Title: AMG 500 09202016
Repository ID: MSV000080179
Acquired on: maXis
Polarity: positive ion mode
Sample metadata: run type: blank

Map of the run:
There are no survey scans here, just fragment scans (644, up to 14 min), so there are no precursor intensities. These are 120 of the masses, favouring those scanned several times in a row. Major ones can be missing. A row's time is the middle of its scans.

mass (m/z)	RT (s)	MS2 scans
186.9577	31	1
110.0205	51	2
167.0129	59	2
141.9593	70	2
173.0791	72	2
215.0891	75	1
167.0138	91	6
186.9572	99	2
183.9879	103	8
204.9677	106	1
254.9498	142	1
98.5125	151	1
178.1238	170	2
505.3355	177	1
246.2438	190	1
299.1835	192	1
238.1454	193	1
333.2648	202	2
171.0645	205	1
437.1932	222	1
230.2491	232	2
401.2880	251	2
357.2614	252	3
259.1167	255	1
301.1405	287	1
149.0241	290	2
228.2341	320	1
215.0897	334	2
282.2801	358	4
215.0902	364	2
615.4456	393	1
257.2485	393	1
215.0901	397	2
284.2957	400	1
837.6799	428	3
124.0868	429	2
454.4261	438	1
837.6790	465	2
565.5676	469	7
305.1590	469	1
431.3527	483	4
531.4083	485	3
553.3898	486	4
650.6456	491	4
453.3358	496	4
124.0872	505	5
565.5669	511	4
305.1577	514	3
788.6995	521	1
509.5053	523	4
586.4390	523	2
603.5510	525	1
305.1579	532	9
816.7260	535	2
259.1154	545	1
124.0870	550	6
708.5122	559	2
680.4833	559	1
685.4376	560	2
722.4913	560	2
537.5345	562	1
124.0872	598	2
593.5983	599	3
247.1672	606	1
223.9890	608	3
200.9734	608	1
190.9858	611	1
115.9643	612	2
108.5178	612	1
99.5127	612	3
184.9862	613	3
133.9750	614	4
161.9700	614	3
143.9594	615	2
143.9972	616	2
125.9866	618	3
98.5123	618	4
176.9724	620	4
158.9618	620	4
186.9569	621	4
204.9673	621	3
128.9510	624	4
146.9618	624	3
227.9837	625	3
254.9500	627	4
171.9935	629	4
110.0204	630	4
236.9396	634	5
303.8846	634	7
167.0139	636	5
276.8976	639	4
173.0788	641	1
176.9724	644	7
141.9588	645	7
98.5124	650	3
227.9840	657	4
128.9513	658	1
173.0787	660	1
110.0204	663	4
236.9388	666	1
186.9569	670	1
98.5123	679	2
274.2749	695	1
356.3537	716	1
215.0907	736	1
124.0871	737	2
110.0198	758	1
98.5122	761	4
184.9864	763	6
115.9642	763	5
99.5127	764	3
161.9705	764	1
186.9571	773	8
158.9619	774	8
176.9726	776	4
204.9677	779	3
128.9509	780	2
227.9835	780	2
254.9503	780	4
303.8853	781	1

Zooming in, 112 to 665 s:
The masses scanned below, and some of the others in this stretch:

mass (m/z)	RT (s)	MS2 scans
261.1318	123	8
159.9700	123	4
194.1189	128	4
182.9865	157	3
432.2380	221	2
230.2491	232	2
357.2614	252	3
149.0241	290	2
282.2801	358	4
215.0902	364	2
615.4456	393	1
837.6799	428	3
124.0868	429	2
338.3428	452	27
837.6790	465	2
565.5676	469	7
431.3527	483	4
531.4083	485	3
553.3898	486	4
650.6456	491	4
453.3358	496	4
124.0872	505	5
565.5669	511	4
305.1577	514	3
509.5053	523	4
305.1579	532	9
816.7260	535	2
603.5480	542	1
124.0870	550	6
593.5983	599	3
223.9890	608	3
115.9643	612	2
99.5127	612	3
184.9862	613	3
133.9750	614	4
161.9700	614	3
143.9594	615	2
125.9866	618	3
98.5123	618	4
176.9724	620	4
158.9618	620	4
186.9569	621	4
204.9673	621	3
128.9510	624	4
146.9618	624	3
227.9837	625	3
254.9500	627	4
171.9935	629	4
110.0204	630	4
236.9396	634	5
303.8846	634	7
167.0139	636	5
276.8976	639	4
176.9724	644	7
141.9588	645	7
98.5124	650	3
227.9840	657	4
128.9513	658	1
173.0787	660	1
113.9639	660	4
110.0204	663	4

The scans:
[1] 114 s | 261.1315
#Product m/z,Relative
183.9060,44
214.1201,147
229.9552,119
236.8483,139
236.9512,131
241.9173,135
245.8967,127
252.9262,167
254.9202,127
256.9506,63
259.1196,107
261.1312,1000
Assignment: Composition C10H22NaO6+; not identified further. Another ion of the same compound would help confirm this.

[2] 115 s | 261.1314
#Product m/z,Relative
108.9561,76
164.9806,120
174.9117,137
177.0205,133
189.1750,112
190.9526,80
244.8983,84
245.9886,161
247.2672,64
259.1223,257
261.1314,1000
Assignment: Tentative composition C10H22NaO6+. Another ion of the same compound would help confirm this.

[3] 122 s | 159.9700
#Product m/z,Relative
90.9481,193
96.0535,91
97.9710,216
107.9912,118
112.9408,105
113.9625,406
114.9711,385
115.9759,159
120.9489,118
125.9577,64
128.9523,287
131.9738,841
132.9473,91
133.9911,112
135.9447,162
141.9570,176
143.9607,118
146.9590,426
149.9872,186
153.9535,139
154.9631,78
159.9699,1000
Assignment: Reads as inorganic or metal-containing ion.

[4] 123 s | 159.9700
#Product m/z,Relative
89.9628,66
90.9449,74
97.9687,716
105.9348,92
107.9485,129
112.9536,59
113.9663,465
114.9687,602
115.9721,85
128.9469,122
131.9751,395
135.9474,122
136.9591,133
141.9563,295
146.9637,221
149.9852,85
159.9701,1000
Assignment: Reads as inorganic or metal-containing ion.

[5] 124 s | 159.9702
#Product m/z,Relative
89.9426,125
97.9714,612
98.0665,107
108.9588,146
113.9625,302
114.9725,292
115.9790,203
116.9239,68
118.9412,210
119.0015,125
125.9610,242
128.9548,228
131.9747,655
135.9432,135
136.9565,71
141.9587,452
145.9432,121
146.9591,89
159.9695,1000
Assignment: Reads as inorganic or metal-containing ion.

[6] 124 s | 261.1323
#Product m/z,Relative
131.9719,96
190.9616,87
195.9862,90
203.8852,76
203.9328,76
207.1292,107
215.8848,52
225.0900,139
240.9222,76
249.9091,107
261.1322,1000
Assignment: Tentative composition C10H22NaO6+. Another ion of the same compound would help confirm this.

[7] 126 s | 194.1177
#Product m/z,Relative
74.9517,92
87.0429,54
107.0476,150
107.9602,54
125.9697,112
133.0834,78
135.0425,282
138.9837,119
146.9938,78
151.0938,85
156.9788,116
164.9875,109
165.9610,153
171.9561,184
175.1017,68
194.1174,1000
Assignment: Composition C11H16NO2+; not identified further. Much of the strong signal is not assigned to this ion.

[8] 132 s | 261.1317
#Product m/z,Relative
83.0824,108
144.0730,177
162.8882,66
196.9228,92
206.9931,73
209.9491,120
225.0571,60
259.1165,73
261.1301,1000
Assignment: Tentative composition C10H22NaO6+. Another ion of the same compound would help confirm this.

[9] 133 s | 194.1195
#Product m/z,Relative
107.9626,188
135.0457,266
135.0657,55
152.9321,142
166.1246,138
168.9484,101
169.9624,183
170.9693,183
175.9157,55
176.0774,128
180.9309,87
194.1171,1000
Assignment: Neutral losses: CO to 166.1246, C3H9N to 135.0457.

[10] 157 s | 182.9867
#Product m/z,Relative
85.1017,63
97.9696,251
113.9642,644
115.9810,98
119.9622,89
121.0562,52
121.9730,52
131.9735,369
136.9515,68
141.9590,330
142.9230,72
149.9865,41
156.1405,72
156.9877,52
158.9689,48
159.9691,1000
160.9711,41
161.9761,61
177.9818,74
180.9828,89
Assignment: Reads as inorganic or metal-containing ion.

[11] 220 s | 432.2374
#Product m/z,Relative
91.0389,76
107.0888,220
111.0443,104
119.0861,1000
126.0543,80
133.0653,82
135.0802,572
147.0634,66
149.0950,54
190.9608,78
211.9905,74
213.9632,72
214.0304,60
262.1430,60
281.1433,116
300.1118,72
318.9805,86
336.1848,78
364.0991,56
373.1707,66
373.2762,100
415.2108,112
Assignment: Composition C24H34NO6+; not identified further.
Peaks:
  415.2108 C24H31O6+ (NH3 lost)
  262.1430 C15H20NO3+
  149.0950 C10H13O+
  135.0802 C9H11O+
  133.0653 C9H9O+
  126.0543 C6H8NO2+
  119.0861 C9H11+
  111.0443 C6H7O2+
  91.0389 C3H7O3+

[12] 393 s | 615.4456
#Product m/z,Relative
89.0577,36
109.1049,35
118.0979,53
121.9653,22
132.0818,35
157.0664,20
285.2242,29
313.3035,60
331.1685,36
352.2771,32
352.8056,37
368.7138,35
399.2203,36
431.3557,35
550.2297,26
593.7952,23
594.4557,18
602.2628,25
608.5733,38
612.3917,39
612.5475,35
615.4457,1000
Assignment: Tentative composition C32H64NaO9+. Another ion of the same compound would help confirm this.

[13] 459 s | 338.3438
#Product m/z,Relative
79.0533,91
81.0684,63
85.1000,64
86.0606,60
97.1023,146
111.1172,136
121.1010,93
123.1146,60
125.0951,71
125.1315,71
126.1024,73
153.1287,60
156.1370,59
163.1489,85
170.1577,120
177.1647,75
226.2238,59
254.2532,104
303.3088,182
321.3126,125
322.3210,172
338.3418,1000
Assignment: Composition C22H44NO+; not identified further. This scan alone may not settle the call.

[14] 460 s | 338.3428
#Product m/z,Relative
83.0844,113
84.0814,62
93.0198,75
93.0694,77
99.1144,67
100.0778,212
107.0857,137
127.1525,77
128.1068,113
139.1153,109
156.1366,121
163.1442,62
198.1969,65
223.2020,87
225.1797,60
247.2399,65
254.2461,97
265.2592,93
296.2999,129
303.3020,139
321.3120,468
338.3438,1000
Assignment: Tentative composition C22H44NO+.

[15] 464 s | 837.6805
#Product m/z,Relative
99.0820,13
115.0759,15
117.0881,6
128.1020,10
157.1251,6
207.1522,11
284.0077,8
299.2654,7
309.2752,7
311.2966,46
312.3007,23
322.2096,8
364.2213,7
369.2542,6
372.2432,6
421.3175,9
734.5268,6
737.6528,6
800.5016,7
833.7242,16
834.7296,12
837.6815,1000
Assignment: Tentative composition C48H94NaO9+. Another ion of the same compound would help confirm this.

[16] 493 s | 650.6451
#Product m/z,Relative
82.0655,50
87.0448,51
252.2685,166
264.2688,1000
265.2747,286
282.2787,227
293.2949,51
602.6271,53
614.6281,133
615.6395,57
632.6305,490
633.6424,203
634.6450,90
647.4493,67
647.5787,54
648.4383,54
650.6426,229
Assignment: Level 3: Cer 18:1;O2/24:0 | C42H83NO3 | [M+H]+.
Peaks:
  650.6426 C42H84NO3+ (precursor)
  632.6305 C42H82NO2+ (H2O lost)
  282.2787 C18H36NO+
  264.2688 C18H34N+
  252.2685 C17H34N+
  87.0448 C4H7O2+
  82.0655 C5H8N+

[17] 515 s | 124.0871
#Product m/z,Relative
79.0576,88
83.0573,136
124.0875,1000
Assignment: Tentative composition C6H10N3+. May be an in-source fragment.

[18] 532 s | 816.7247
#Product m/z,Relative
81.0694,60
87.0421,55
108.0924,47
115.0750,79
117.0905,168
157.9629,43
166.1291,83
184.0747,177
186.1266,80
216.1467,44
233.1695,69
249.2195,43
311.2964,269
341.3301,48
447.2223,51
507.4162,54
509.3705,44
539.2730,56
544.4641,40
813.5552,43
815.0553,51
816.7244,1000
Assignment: Unknown.

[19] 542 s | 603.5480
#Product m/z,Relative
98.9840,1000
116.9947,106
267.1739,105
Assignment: Ion C36H76O4P+, likely [M+H]+ of C36H75O4P; structure open.
Peaks:
  98.9840 H4O4P+
Candidates for C36H75O4P [M+H]+, with the chance of each:
  tridodecyl phosphate, CCCCCCCCCCCCOP(=O)(OCCCCCCCCCCCC)OCCCCCCCCCCCC 45%
  tris(2-butyloctyl) phosphate, CCCCCCC(CCCC)COP(=O)(OCC(CCCC)CCCCCC)OCC(CCCC)CCCCCC 6%
  tris(10-methylundecyl) phosphate, CC(C)CCCCCCCCCOP(=O)(OCCCCCCCCCC(C)C)OCCCCCCCCCC(C)C 6%
  tris(2,6,8-trimethylnonyl) phosphate, CC(C)CC(C)CCCC(C)COP(=O)(OCC(C)CCCC(C)CC(C)C)OCC(C)CCCC(C)CC(C)C 5%
  something else 38%

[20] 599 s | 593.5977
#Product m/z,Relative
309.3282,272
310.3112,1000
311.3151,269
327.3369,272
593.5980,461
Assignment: Ion C38H77N2O2+, likely [M+H]+ of C38H76N2O2; structure open. Likely class: Fatty Acyls.
Peaks:
  593.5980 C38H77N2O2+ (precursor)
  327.3369 C20H43N2O+
  310.3112 C20H40NO+
Candidates for C38H76N2O2 [M+H]+, with the chance of each:
  CCCCCCCCCCCCCCCCCC(=O)NCCNC(=O)CCCCCCCCCCCCCCCCC 53%
  something else 47%

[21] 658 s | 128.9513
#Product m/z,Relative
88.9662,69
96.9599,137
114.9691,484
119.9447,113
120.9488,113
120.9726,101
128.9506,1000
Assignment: Tentative composition C2H3Cl2O2+. This scan alone may not settle the call.

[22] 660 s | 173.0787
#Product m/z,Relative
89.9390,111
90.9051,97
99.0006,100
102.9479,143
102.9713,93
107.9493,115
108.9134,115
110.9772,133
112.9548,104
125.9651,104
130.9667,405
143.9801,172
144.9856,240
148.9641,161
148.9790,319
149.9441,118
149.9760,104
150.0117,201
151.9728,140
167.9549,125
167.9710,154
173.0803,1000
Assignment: Reads as inorganic or metal-containing ion. This scan alone may not settle the call.

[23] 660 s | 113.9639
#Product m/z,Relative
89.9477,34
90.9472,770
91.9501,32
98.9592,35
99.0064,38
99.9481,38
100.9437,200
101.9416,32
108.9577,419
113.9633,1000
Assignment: Reads as inorganic or metal-containing ion.

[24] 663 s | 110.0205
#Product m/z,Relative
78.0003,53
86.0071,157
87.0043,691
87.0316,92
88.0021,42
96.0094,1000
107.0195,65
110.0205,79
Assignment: Reads as inorganic or metal-containing ion. This scan alone may not settle the call.

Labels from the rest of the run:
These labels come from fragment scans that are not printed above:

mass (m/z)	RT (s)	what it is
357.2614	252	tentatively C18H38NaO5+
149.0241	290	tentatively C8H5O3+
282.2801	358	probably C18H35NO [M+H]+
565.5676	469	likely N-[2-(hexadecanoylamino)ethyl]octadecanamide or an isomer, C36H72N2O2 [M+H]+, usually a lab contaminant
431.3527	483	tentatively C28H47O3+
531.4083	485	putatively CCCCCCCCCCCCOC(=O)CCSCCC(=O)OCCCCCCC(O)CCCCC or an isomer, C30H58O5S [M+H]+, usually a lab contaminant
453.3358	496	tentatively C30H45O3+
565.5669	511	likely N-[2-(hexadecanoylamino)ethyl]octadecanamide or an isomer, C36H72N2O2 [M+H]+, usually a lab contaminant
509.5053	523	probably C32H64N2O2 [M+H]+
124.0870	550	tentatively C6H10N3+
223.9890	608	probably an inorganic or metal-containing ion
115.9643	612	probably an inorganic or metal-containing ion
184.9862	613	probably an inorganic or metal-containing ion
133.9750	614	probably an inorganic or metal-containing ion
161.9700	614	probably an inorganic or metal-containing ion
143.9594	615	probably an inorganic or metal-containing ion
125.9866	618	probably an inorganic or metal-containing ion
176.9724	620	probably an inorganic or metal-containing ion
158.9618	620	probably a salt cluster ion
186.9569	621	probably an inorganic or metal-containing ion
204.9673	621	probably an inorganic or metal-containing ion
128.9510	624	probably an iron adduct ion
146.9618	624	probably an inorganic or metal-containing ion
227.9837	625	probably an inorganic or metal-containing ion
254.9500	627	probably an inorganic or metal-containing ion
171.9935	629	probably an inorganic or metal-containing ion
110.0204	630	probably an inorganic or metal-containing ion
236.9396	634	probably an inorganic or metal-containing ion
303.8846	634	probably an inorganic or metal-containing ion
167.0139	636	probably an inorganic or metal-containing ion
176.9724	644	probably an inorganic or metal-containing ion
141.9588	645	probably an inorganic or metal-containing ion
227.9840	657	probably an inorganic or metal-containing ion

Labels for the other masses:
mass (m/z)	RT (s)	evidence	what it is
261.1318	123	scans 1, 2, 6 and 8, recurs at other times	probably C10H22NaO6+ (perhaps background, or a peak's tail)
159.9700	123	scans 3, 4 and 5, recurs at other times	probably an inorganic or metal-containing ion (perhaps background, or a peak's tail)
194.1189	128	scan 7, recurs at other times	probably C11H16NO2+ (the spectrum may be mixed) (perhaps background, or a peak's tail)
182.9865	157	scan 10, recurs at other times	probably an inorganic or metal-containing ion (perhaps background, or a peak's tail)
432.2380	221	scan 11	C24H34NO6+
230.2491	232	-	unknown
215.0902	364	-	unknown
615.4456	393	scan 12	tentatively C32H64NaO9+
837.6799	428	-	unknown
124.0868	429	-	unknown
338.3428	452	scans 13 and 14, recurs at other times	probably C22H44NO+ (perhaps background, or a peak's tail)
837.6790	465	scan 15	tentatively C48H94NaO9+
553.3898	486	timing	probably [M+Na]+ of the molecule that gives 531.4083 (putatively CCCCCCCCCCCCOC(=O)CCSCCC(=O)OCCCCCCC(O)CCCCC or an isomer), usually a lab contaminant
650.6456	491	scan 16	Cer 18:1;O2/24:0, C42H83NO3 [M+H]+
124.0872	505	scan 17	tentatively C6H10N3+
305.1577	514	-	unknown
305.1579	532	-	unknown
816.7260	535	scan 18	unknown
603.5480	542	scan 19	probably C36H75O4P [M+H]+
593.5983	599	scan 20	probably C38H76N2O2 [M+H]+
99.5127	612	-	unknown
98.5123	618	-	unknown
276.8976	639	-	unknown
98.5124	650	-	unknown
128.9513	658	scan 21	tentatively C2H3Cl2O2+
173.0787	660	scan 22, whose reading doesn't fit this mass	unknown
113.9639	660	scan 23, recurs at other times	probably an inorganic or metal-containing ion (perhaps background, or a peak's tail)
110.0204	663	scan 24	probably an inorganic or metal-containing ion

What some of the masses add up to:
- At 485 s, 2 masses probably come from one molecule, putatively CCCCCCCCCCCCOC(=O)CCSCCC(=O)OCCCCCCC(O)CCCCC or an isomer (C30H58O5S), usually a lab contaminant: 531.4083 [M+H]+ and 553.3898 [M+Na]+.